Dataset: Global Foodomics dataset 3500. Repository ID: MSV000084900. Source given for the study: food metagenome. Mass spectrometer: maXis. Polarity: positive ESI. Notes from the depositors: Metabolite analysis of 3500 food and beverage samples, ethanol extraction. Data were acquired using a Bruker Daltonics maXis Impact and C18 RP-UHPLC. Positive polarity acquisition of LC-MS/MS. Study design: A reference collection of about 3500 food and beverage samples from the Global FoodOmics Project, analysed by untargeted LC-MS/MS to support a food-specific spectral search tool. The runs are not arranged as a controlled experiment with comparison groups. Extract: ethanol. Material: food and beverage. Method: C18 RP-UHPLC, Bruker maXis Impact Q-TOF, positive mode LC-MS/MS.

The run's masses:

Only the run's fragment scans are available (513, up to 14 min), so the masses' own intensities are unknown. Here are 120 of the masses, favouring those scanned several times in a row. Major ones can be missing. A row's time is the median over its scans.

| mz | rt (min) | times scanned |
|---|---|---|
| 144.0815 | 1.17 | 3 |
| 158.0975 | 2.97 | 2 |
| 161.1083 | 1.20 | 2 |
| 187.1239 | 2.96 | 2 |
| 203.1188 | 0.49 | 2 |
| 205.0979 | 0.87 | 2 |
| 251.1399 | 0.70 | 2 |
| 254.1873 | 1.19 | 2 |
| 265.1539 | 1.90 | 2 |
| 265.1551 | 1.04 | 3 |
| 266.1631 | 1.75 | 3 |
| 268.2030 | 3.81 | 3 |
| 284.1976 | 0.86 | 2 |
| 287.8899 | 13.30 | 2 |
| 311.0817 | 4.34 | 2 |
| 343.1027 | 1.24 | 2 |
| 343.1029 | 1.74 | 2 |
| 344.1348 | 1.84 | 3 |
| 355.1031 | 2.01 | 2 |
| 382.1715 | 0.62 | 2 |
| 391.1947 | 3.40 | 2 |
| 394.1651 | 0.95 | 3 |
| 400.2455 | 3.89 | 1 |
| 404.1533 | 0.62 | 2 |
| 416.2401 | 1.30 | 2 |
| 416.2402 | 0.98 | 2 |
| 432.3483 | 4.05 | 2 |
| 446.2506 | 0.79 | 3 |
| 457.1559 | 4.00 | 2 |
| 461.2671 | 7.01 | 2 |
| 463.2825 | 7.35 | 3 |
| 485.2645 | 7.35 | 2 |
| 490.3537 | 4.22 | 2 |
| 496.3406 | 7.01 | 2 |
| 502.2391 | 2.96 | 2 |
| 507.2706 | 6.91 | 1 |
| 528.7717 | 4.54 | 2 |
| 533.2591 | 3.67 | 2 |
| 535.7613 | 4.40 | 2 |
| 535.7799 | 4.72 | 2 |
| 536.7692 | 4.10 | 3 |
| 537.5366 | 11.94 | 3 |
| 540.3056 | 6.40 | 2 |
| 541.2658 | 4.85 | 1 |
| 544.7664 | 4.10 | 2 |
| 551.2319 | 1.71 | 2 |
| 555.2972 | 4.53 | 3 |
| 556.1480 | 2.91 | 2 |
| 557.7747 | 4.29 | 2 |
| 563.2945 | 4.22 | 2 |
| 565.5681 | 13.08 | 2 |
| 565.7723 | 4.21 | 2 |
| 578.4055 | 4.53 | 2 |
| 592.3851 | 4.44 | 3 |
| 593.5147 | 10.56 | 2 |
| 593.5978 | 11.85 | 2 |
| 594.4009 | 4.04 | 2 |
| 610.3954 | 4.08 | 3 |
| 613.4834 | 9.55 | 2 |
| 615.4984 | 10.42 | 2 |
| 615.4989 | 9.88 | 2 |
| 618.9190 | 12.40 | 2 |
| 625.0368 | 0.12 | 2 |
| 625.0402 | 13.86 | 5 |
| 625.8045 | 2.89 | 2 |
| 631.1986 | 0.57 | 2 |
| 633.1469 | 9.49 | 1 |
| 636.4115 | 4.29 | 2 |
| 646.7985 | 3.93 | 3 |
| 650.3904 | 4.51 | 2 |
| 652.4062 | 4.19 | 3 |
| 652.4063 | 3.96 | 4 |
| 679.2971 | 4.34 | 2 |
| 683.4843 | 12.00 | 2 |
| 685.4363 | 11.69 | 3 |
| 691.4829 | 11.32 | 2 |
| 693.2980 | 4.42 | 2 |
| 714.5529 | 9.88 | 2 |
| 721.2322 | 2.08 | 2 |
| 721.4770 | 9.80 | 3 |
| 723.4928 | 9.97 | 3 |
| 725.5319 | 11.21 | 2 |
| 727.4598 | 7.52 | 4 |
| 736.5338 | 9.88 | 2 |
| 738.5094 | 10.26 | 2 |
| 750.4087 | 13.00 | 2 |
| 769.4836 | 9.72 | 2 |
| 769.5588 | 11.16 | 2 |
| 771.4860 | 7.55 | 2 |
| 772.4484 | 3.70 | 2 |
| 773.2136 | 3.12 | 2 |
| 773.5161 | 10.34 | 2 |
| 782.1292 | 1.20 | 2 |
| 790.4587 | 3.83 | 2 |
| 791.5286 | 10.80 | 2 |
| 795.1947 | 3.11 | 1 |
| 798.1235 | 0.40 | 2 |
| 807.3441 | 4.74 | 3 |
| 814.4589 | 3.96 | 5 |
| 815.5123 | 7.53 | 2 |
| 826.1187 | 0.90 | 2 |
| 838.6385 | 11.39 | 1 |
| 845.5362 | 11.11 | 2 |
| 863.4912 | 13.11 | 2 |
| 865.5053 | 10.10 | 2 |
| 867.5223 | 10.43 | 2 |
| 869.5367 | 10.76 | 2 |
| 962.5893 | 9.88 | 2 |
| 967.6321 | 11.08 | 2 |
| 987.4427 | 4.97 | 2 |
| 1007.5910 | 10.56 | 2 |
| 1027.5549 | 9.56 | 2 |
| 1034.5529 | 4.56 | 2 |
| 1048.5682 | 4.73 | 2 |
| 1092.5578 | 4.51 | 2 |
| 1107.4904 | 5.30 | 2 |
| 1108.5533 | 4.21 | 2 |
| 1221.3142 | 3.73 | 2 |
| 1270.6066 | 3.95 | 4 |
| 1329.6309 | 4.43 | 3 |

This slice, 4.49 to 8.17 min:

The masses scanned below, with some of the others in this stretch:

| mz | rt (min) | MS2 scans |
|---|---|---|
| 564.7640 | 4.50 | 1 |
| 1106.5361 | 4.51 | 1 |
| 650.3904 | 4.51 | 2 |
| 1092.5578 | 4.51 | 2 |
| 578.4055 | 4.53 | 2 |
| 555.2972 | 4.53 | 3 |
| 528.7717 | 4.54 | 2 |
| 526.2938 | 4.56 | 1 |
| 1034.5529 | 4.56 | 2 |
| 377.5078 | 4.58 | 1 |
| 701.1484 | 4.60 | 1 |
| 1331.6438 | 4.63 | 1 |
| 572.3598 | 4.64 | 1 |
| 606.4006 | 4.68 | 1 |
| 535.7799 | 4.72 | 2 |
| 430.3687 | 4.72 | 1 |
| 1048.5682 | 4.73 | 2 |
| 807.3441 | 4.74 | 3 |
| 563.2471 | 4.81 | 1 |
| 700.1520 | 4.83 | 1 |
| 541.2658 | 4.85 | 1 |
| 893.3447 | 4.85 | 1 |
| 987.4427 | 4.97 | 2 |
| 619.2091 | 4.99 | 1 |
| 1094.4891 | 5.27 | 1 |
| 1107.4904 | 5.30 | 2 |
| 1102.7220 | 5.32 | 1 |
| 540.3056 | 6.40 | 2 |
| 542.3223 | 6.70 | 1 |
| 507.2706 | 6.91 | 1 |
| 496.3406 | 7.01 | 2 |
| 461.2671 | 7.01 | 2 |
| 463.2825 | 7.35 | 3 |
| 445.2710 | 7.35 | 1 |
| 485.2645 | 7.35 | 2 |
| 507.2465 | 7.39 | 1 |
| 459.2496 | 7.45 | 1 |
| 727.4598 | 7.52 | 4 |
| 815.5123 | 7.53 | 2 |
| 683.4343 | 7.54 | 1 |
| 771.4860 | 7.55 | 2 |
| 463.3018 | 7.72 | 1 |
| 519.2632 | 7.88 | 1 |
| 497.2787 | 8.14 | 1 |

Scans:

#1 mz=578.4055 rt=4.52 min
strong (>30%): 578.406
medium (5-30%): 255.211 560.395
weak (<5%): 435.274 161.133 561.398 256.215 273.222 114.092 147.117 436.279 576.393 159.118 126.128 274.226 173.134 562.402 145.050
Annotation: [M+H]+ of C33H55NO7; probably CC1CCC2(NC1)OC1CC3C4CCC5CC(OC6OC(CO)C(O)C(O)C6O)CCC5(C)C4CCC3(C)C1C2C or a near isomer. Likely class: Steroids and steroid derivatives.
Fragment ions: 578.406: C33H56NO7+ precursor | 560.395: C33H54NO6+ loss of H2O | 435.274: C25H39O6+ | 273.222: C19H29O+ | 255.211: C19H27+ | 173.134: C13H17+ | 161.133: C12H17+ | 159.118: C12H15+ | 147.117: C11H15+ | 145.050: C6H9O4+ | 126.128: C8H16N+ | 114.092: C6H12NO+

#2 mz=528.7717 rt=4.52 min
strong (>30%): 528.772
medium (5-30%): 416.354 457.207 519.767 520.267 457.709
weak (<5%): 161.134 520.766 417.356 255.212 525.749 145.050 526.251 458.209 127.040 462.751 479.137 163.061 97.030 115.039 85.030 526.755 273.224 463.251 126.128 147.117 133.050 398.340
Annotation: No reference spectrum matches. No confident formula. Low-mass fragments fit 161.134 C12H17+, 126.128 C8H16N+, 115.039 C5H7O3+, 97.030 C5H5O2+.

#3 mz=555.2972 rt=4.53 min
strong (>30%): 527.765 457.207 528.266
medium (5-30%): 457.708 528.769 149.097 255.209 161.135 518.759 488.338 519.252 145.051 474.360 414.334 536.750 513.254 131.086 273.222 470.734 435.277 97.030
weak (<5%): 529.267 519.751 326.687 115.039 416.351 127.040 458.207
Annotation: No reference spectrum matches. No confident formula. Low-mass fragments fit 131.086 C10H11+, 97.030 C5H5O2+.

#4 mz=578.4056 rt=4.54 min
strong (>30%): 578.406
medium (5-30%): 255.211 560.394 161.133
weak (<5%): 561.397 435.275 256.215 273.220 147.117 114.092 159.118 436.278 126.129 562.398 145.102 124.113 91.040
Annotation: [M+H]+ of C33H55NO7; probably CC1CCC2(NC1)OC1CC3C4CCC5CC(OC6OC(CO)C(O)C(O)C6O)CCC5(C)C4CCC3(C)C1C2C or a near isomer. Likely class: Steroids and steroid derivatives.
Fragment ions: 578.406: C33H56NO7+ precursor | 560.394: C33H54NO6+ loss of H2O | 435.275: C25H39O6+ | 255.211: C19H27+ | 161.133: C12H17+ | 159.118: C12H15+ | 147.117: C11H15+ | 145.102: C11H13+ | 126.129: C8H16N+ | 124.113: C8H14N+ | 114.092: C6H12NO+ | 91.040: C3H7O3+

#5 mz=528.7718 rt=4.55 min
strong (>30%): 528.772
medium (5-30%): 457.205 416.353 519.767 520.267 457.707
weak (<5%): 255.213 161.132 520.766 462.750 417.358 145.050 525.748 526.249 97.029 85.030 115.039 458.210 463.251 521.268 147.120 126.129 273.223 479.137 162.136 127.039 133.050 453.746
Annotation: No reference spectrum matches. No confident formula. Low-mass fragments fit 126.129 C8H16N+, 85.030 C4H5O2+.

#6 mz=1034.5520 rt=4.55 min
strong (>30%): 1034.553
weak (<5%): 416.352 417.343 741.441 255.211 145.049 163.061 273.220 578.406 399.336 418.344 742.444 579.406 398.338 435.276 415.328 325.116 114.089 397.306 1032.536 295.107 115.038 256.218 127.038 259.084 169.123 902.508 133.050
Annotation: [M+H]+ of C50H83NO21; probably Tomatine, CC1CCC2(NC1)OC1CC3C4CCC5CC(OC6OC(CO)C(OC7OC(CO)C(O)C(OC8OCC(O)C(O)C8O)C7OC7OC(CO)C(O)C(O)C7O)C(O)C6O)CCC5(C)C4CCC3(C)C1C2C or a near isomer. A better scan would help confirm this.
Chance of each structure for C50H83NO21 [M+H]+: Tomatine, CC1CCC2(NC1)OC1CC3C4CCC5CC(OC6OC(CO)C(OC7OC(CO)C(O)C(OC8OCC(O)C(O)C8O)C7OC7OC(CO)C(O)C(O)C7O)C(O)C6O)CCC5(C)C4CCC3(C)C1C2C: 0.40 | CC1CCC2(NC1)OC1CC3C4CCC5CC(C6(OC7OC(CO)C(O)C(O)C7O)OC(CO)C(O)C(OC7OC(CO)C(O)C(O)C7O)C6OC6OCC(O)C(O)C6O)CCC5(C)C4CCC3(C)C1C2C: 0.13 | CC1CCC2(NC1)OC1CC3C4CCC5CC(OC6OC(CO)C(OC7OC(CO)C(O)C(O)C7OC7OC(CO)C(O)C(O)C7O)C(OC7OCC(O)C(O)C7O)C6O)CCC5(C)C4CCC3(C)C1C2C: 0.07 | CC1CCC2(NC1)OC1CC3C4CCC5CC(OC6OC(CO)C(OC7OC(CO)C(OC8OCC(O)C(O)C8O)C(O)C7OC7OC(CO)C(O)C(O)C7O)C(O)C6O)CCC5(C)C4CCC3(C)C1C2C: 0.05 | CC1CCC2(NC1)OC1CC3C4CCC5CC(OC6OC(CO)C(OC7OC(CO)C(O)C(OC8OCC(O)C(O)C8O)C7O)C(O)C6OC6OC(CO)C(O)C(O)C6O)CCC5(C)C4CCC3(C)C1C2C: 0.03 | something else: 0.32
Fragment ions: 1034.553: C50H84NO21+ precursor | 579.406: C37H55O5+ | 435.276: C25H39O6+ | 417.343: C30H43N+• | 415.328: C30H41N+• | 325.116: C12H21O10+ | 295.107: C14H17NO6+• | 259.084: C14H13NO4+• | 255.211: C19H27+ | 169.123: C10H17O2+ | 163.061: C6H11O5+ | 133.050: C5H9O4+

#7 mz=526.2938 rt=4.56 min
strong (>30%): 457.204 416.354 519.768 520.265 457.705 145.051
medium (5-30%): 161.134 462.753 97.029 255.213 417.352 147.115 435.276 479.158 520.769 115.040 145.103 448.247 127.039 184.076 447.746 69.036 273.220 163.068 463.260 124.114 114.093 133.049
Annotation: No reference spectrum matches. No confident formula. Precursor loses C6H6 to 448.247. Low-mass fragments fit 161.134 C12H17+, 145.103 C11H13+, 124.114 C8H14N+, 115.040 C5H7O3+.

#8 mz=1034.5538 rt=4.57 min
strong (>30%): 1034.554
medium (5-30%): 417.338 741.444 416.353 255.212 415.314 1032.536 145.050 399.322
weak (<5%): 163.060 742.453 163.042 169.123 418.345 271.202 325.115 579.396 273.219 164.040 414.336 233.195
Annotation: [M+H]+ of C50H83NO21; probably Tomatine, CC1CCC2(NC1)OC1CC3C4CCC5CC(OC6OC(CO)C(OC7OC(CO)C(O)C(OC8OCC(O)C(O)C8O)C7OC7OC(CO)C(O)C(O)C7O)C(O)C6O)CCC5(C)C4CCC3(C)C1C2C or a near isomer.
Chance of each structure for C50H83NO21 [M+H]+: Tomatine, CC1CCC2(NC1)OC1CC3C4CCC5CC(OC6OC(CO)C(OC7OC(CO)C(O)C(OC8OCC(O)C(O)C8O)C7OC7OC(CO)C(O)C(O)C7O)C(O)C6O)CCC5(C)C4CCC3(C)C1C2C: 0.48 | CC1CCC2(NC1)OC1CC3C4CCC5CC(OC6OC(CO)C(OC7OC(CO)C(OC8OCC(O)C(O)C8O)C(O)C7OC7OC(CO)C(O)C(O)C7O)C(O)C6O)CCC5(C)C4CCC3(C)C1C2C: 0.22 | CC1CCC2(NC1)OC1CC3C4CCC5CC(OC6OC(CO)C(OC7OC(CO)C(O)C(O)C7OC7OC(CO)C(O)C(O)C7O)C(OC7OCC(O)C(O)C7O)C6O)CCC5(C)C4CCC3(C)C1C2C: 0.06 | CC1CCC2(NC1)OC1CC3C4CCC5CC(OC6OC(CO)C(OC7OC(CO)C(O)C(OC8OCC(O)C(O)C8O)C7O)C(O)C6OC6OC(CO)C(O)C(O)C6O)CCC5(C)C4CCC3(C)C1C2C: 0.06 | something else: 0.18
Fragment ions: 1034.554: C50H84NO21+ precursor | 742.453: C39H66O13+• | 741.444: C39H65O13+ | 579.396: C36H53NO5+• | 418.345: C27H46O3+• | 417.338: C27H45O3+ | 416.353: C27H46NO2+ | 325.115: C12H21O10+ | 255.212: C19H27+ | 169.123: C10H17O2+ | 145.050: C6H9O4+

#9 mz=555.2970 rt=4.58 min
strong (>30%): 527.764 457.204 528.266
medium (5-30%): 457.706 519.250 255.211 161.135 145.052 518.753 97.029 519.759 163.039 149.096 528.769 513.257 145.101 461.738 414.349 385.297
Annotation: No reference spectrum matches. No confident formula. Low-mass fragments fit 145.101 C11H13+, 97.029 C5H5O2+.

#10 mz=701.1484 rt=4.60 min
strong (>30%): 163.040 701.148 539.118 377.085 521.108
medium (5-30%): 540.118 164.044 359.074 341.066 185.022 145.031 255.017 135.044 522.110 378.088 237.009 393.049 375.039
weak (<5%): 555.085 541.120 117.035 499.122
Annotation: [M+Na]+ of C34H30O15; best candidate, uncertain: 3,4,5-tricaffeoylquinic acid, O=C(C=Cc1ccc(O)c(O)c1)OC1CC(O)(C(=O)O)CC(OC(=O)C=Cc2ccc(O)c(O)c2)C1OC(=O)C=Cc1ccc(O)c(O)c1.
Chance of each structure for C34H30O15 [M+Na]+: 3,4,5-tricaffeoylquinic acid, O=C(C=Cc1ccc(O)c(O)c1)OC1CC(O)(C(=O)O)CC(OC(=O)C=Cc2ccc(O)c(O)c2)C1OC(=O)C=Cc1ccc(O)c(O)c1: 0.52 | 1,3,5-Tricaffeoylquinic acid, O=C(C=Cc1ccc(O)c(O)c1)OC1CC(OC(=O)C=Cc2ccc(O)c(O)c2)(C(=O)O)CC(OC(=O)C=Cc2ccc(O)c(O)c2)C1O: 0.11 | O=C(C=Cc1ccc(O)c(O)c1)OC1CC(OC(=O)C=Cc2ccc(O)c(O)c2)(C(=O)O)CC(O)C1OC(=O)C=Cc1ccc(O)c(O)c1: 0.05 | O=C(C=Cc1ccc(O)c(O)c1)OC1CCC(O)(C(=O)O)C(OC(=O)C=Cc2ccc(O)c(O)c2)C1OC(=O)C=Cc1ccc(O)c(O)c1: 0.05 | something else: 0.27
Fragment ions: 701.148: C34H30NaO15+ precursor | 393.049: C17H13O11+ | 185.022: C9H6NaO3+ | 163.040: C9H7O3+

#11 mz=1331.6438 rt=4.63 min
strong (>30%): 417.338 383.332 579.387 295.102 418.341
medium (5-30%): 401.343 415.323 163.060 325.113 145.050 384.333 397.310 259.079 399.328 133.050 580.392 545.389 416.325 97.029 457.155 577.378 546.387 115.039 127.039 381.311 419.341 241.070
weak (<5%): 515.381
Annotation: Ion C61H103O31+, likely [M+H]+ of C61H102O31; structure open. Likely class: Steroids and steroid derivatives.
Fragment ions: 457.155: C17H29O14+ | 417.338: C27H45O3+ | 415.323: C27H43O3+ | 401.343: C27H45O2+ | 399.328: C27H43O2+ | 397.310: C27H41O2+ | 383.332: C27H43O+ | 325.113: C12H21O10+ | 295.102: C11H19O9+ | 163.060: C6H11O5+ | 145.050: C6H9O4+ | 133.050: C5H9O4+ | 127.039: C6H7O3+ | 115.039: C5H7O3+ | 97.029: C5H5O2+

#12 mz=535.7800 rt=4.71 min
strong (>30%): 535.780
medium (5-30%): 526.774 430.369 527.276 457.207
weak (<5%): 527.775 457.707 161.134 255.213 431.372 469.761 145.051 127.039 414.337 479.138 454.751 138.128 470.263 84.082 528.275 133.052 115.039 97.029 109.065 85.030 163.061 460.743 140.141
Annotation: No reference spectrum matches. No confident formula. Low-mass fragments fit 161.134 C12H17+, 138.128 C9H16N+, 115.039 C5H7O3+.

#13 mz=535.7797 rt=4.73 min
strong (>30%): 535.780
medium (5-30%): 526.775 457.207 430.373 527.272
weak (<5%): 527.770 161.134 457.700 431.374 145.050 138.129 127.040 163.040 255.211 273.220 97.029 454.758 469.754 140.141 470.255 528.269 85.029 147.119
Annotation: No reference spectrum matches. No confident formula. Low-mass fragments fit 138.129 C9H16N+, 85.029 C4H5O2+.

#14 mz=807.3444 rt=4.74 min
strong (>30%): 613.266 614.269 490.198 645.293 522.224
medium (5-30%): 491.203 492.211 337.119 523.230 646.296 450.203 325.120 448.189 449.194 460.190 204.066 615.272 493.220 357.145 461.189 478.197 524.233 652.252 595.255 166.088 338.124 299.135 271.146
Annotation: Tentatively C=CC1=C(C)C(Cc2[nH]c(C3c4[nH]c(Cc5[nH]c(C=O)c(C)c5CCOC5OC(CO)C(O)C(O)C5O)c(C)c4C(=O)C3C(=O)OC)c(CCC(=O)O)c2C)NC1=O or a related isomer (C41H50N4O13, [M+H]+). Likely class: Tetrapyrroles and derivatives.
Fragment ions: 652.252: C33H38N3O11+ | 614.269: C38H36N3O5+ | 492.211: C21H34NO12+ | 490.198: C27H28N3O6+ | 460.190: C26H26N3O5+ | 450.203: C25H28N3O5+ | 449.194: C22H29N2O8+ | 448.189: C25H26N3O5+ | 357.145: C19H21N2O5+ | 337.119: C19H17N2O4+ | 325.120: C18H17N2O4+ | 271.146: C16H19N2O2+ | 204.066: C11H10NO3+ | 166.088: C9H12NO2+

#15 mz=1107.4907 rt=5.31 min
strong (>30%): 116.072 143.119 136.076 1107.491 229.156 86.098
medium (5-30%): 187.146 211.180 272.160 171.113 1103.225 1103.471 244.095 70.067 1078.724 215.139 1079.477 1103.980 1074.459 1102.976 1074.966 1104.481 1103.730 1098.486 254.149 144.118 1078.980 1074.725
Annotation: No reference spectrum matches. No confident formula. Low-mass fragments fit 143.119 C7H15N2O+, 116.072 C5H10NO2+, 86.098 C5H12N+. Often a marker: 86.098 (leucine or isoleucine immonium); isomers are possible.

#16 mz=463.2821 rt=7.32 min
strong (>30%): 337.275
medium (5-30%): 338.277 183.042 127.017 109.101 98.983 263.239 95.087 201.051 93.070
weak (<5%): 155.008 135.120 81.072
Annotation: Tentatively CCCCCC=CCC=CCCCCCCCC(=O)OCC(O)COP(=O)(O)OCC or a related isomer (C23H43O7P, [M+H]+). Likely class: Glycerophospholipids.
Chance of each structure for C23H43O7P [M+H]+: CCCCCC=CCC=CCCCCCCCC(=O)OCC(O)COP(=O)(O)OCC: 0.41 | CCCCCC=CCC=CCCCCCCCC(=O)OC(CO)COP(=O)(O)OCC (in silico): 0.05 | something else: 0.54
Fragment ions: 337.275: C21H37O3+ | 263.239: C18H31O+ | 183.042: C5H12O5P+ | 127.017: C2H8O4P+ | 109.101: C8H13+ | 93.070: C7H9+

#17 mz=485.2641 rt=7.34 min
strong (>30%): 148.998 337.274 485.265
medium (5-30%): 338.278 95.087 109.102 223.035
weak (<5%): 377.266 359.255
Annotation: Elutes with scan 16, and the two masses fit one molecule, C23H43O7P, as [M+H]+ there and [M+Na]+ here. Tentatively CCCCCC=CCC=CCCCCCCCC(=O)OCC(O)COP(=O)(O)OCC or a related isomer (C23H43O7P, [M+Na]+). Likely class: Glycerophospholipids.
Chance of each structure for C23H43O7P [M+Na]+: CCCCCC=CCC=CCCCCCCCC(=O)OCC(O)COP(=O)(O)OCC: 0.35 | CCCCCC=CCC=CCCCCCCCC(=O)OCC(O)COP(=O)(OC)OC (in silico): 0.07 | something else: 0.58
Fragment ions: 485.265: C23H43NaO7P+ precursor | 377.266: C21H38NaO4+ | 223.035: C5H13NaO6P+ | 148.998: C2H7NaO4P+ | 109.102: C8H13+ | 95.087: C7H11+

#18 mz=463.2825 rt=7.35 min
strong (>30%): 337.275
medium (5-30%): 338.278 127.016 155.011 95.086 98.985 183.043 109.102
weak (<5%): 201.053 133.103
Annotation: Tentatively CCCCCC=CCC=CCCCCCCCC(=O)OCC(O)COP(=O)(O)OCC or a related isomer (C23H43O7P, [M+H]+).
Chance of each structure for C23H43O7P [M+H]+: CCCCCC=CCC=CCCCCCCCC(=O)OCC(O)COP(=O)(O)OCC: 0.41 | CCCCCC=CCC=CCCCCCCCC(=O)OC(CO)COP(=O)(O)OCC (in silico): 0.05 | something else: 0.54
Fragment ions: 337.275: C21H37O3+ | 201.053: C5H14O6P+ | 183.043: C5H12O5P+ | 155.011: C3H8O5P+ | 133.103: C10H13+ | 127.016: C2H8O4P+ | 109.102: C8H13+ | 98.985: H4O4P+ | 95.086: C7H11+

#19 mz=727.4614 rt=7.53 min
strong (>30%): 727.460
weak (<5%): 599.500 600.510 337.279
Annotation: Best ion formula, uncertain: C37H68NaO12+. This ion alone may not settle the call.

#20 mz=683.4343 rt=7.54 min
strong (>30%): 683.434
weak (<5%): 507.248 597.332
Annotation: Best ion formula, uncertain: C35H64NaO11+. This ion alone may not settle the call.

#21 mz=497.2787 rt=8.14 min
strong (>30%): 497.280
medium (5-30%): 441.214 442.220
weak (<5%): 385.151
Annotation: Best ion formula, uncertain: C32H37N2O3+. A better scan would help confirm this.

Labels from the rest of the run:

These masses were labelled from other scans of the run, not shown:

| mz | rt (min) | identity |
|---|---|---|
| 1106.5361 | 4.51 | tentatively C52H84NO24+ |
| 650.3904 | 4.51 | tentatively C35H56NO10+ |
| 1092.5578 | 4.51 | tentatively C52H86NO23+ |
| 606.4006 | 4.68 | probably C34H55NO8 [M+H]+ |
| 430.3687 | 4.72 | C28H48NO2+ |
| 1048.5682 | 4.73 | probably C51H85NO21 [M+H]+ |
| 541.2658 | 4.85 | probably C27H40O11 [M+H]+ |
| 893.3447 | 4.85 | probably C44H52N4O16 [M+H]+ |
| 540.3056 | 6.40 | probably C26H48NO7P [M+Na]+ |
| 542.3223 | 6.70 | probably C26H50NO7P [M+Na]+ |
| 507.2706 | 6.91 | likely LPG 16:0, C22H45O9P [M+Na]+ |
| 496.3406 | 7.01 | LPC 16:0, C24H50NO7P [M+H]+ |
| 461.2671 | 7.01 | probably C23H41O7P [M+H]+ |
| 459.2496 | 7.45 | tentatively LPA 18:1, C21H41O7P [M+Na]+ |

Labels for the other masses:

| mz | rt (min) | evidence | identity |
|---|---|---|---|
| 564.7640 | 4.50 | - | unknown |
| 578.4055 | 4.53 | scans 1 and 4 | likely CC1CCC2(NC1)OC1CC3C4CCC5CC(OC6OC(CO)C(O)C(O)C6O)CCC5(C)C4CCC3(C)C1C2C or an isomer, C33H55NO7 [M+H]+ |
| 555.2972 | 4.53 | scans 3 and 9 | unknown |
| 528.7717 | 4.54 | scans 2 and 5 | unknown |
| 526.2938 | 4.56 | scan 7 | unknown |
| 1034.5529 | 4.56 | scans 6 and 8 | likely Tomatine or an isomer, C50H83NO21 [M+H]+ |
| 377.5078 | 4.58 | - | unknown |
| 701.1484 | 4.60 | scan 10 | tentatively 3,4,5-tricaffeoylquinic acid, C34H30O15 [M+Na]+ |
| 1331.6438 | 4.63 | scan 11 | probably C61H102O31 [M+H]+ |
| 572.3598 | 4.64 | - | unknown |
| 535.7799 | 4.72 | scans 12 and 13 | unknown |
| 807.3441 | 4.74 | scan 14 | tentatively C=CC1=C(C)C(Cc2[nH]c(C3c4[nH]c(Cc5[nH]c(C=O)c(C)c5CCOC5OC(CO)C(O)C(O)C5O)c(C)c4C(=O)C3C(=O)OC)c(CCC(=O)O)c2C)NC1=O or an isomer, C41H50N4O13 [M+H]+ |
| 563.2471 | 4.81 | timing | probably [M+Na]+ of the molecule that gives 541.2658 (C27H40O11) |
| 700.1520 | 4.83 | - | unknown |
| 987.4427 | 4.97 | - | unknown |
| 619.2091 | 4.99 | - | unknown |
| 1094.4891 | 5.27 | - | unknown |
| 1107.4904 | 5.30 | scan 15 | unknown |
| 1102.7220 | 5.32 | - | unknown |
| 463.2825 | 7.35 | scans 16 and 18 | tentatively CCCCCC=CCC=CCCCCCCCC(=O)OCC(O)COP(=O)(O)OCC or an isomer, C23H43O7P [M+H]+ |
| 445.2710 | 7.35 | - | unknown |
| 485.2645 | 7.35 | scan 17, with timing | probably [M+Na]+ of the molecule that gives 463.2825 (tentatively CCCCCC=CCC=CCCCCCCCC(=O)OCC(O)COP(=O)(O)OCC or an isomer) |
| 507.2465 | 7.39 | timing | probably [M+2Na-H]+ of the molecule that gives 463.2825 (tentatively CCCCCC=CCC=CCCCCCCCC(=O)OCC(O)COP(=O)(O)OCC or an isomer) |
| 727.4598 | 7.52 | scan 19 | tentatively C37H68NaO12+ |
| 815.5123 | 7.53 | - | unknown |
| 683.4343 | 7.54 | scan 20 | tentatively C35H64NaO11+ |
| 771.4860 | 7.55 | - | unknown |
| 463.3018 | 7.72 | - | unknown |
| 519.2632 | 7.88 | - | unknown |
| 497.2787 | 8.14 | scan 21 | tentatively C32H37N2O3+ |

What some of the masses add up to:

- At 4.85 min, 2 masses probably come from one molecule, C27H40O11: 541.2658 [M+H]+ and 563.2471 [M+Na]+.
- At 7.35 min, 3 masses probably come from one molecule, tentatively CCCCCC=CCC=CCCCCCCCC(=O)OCC(O)COP(=O)(O)OCC or an isomer (C23H43O7P): 463.2825 [M+H]+, 485.2645 [M+Na]+ and 507.2465 [M+2Na-H]+.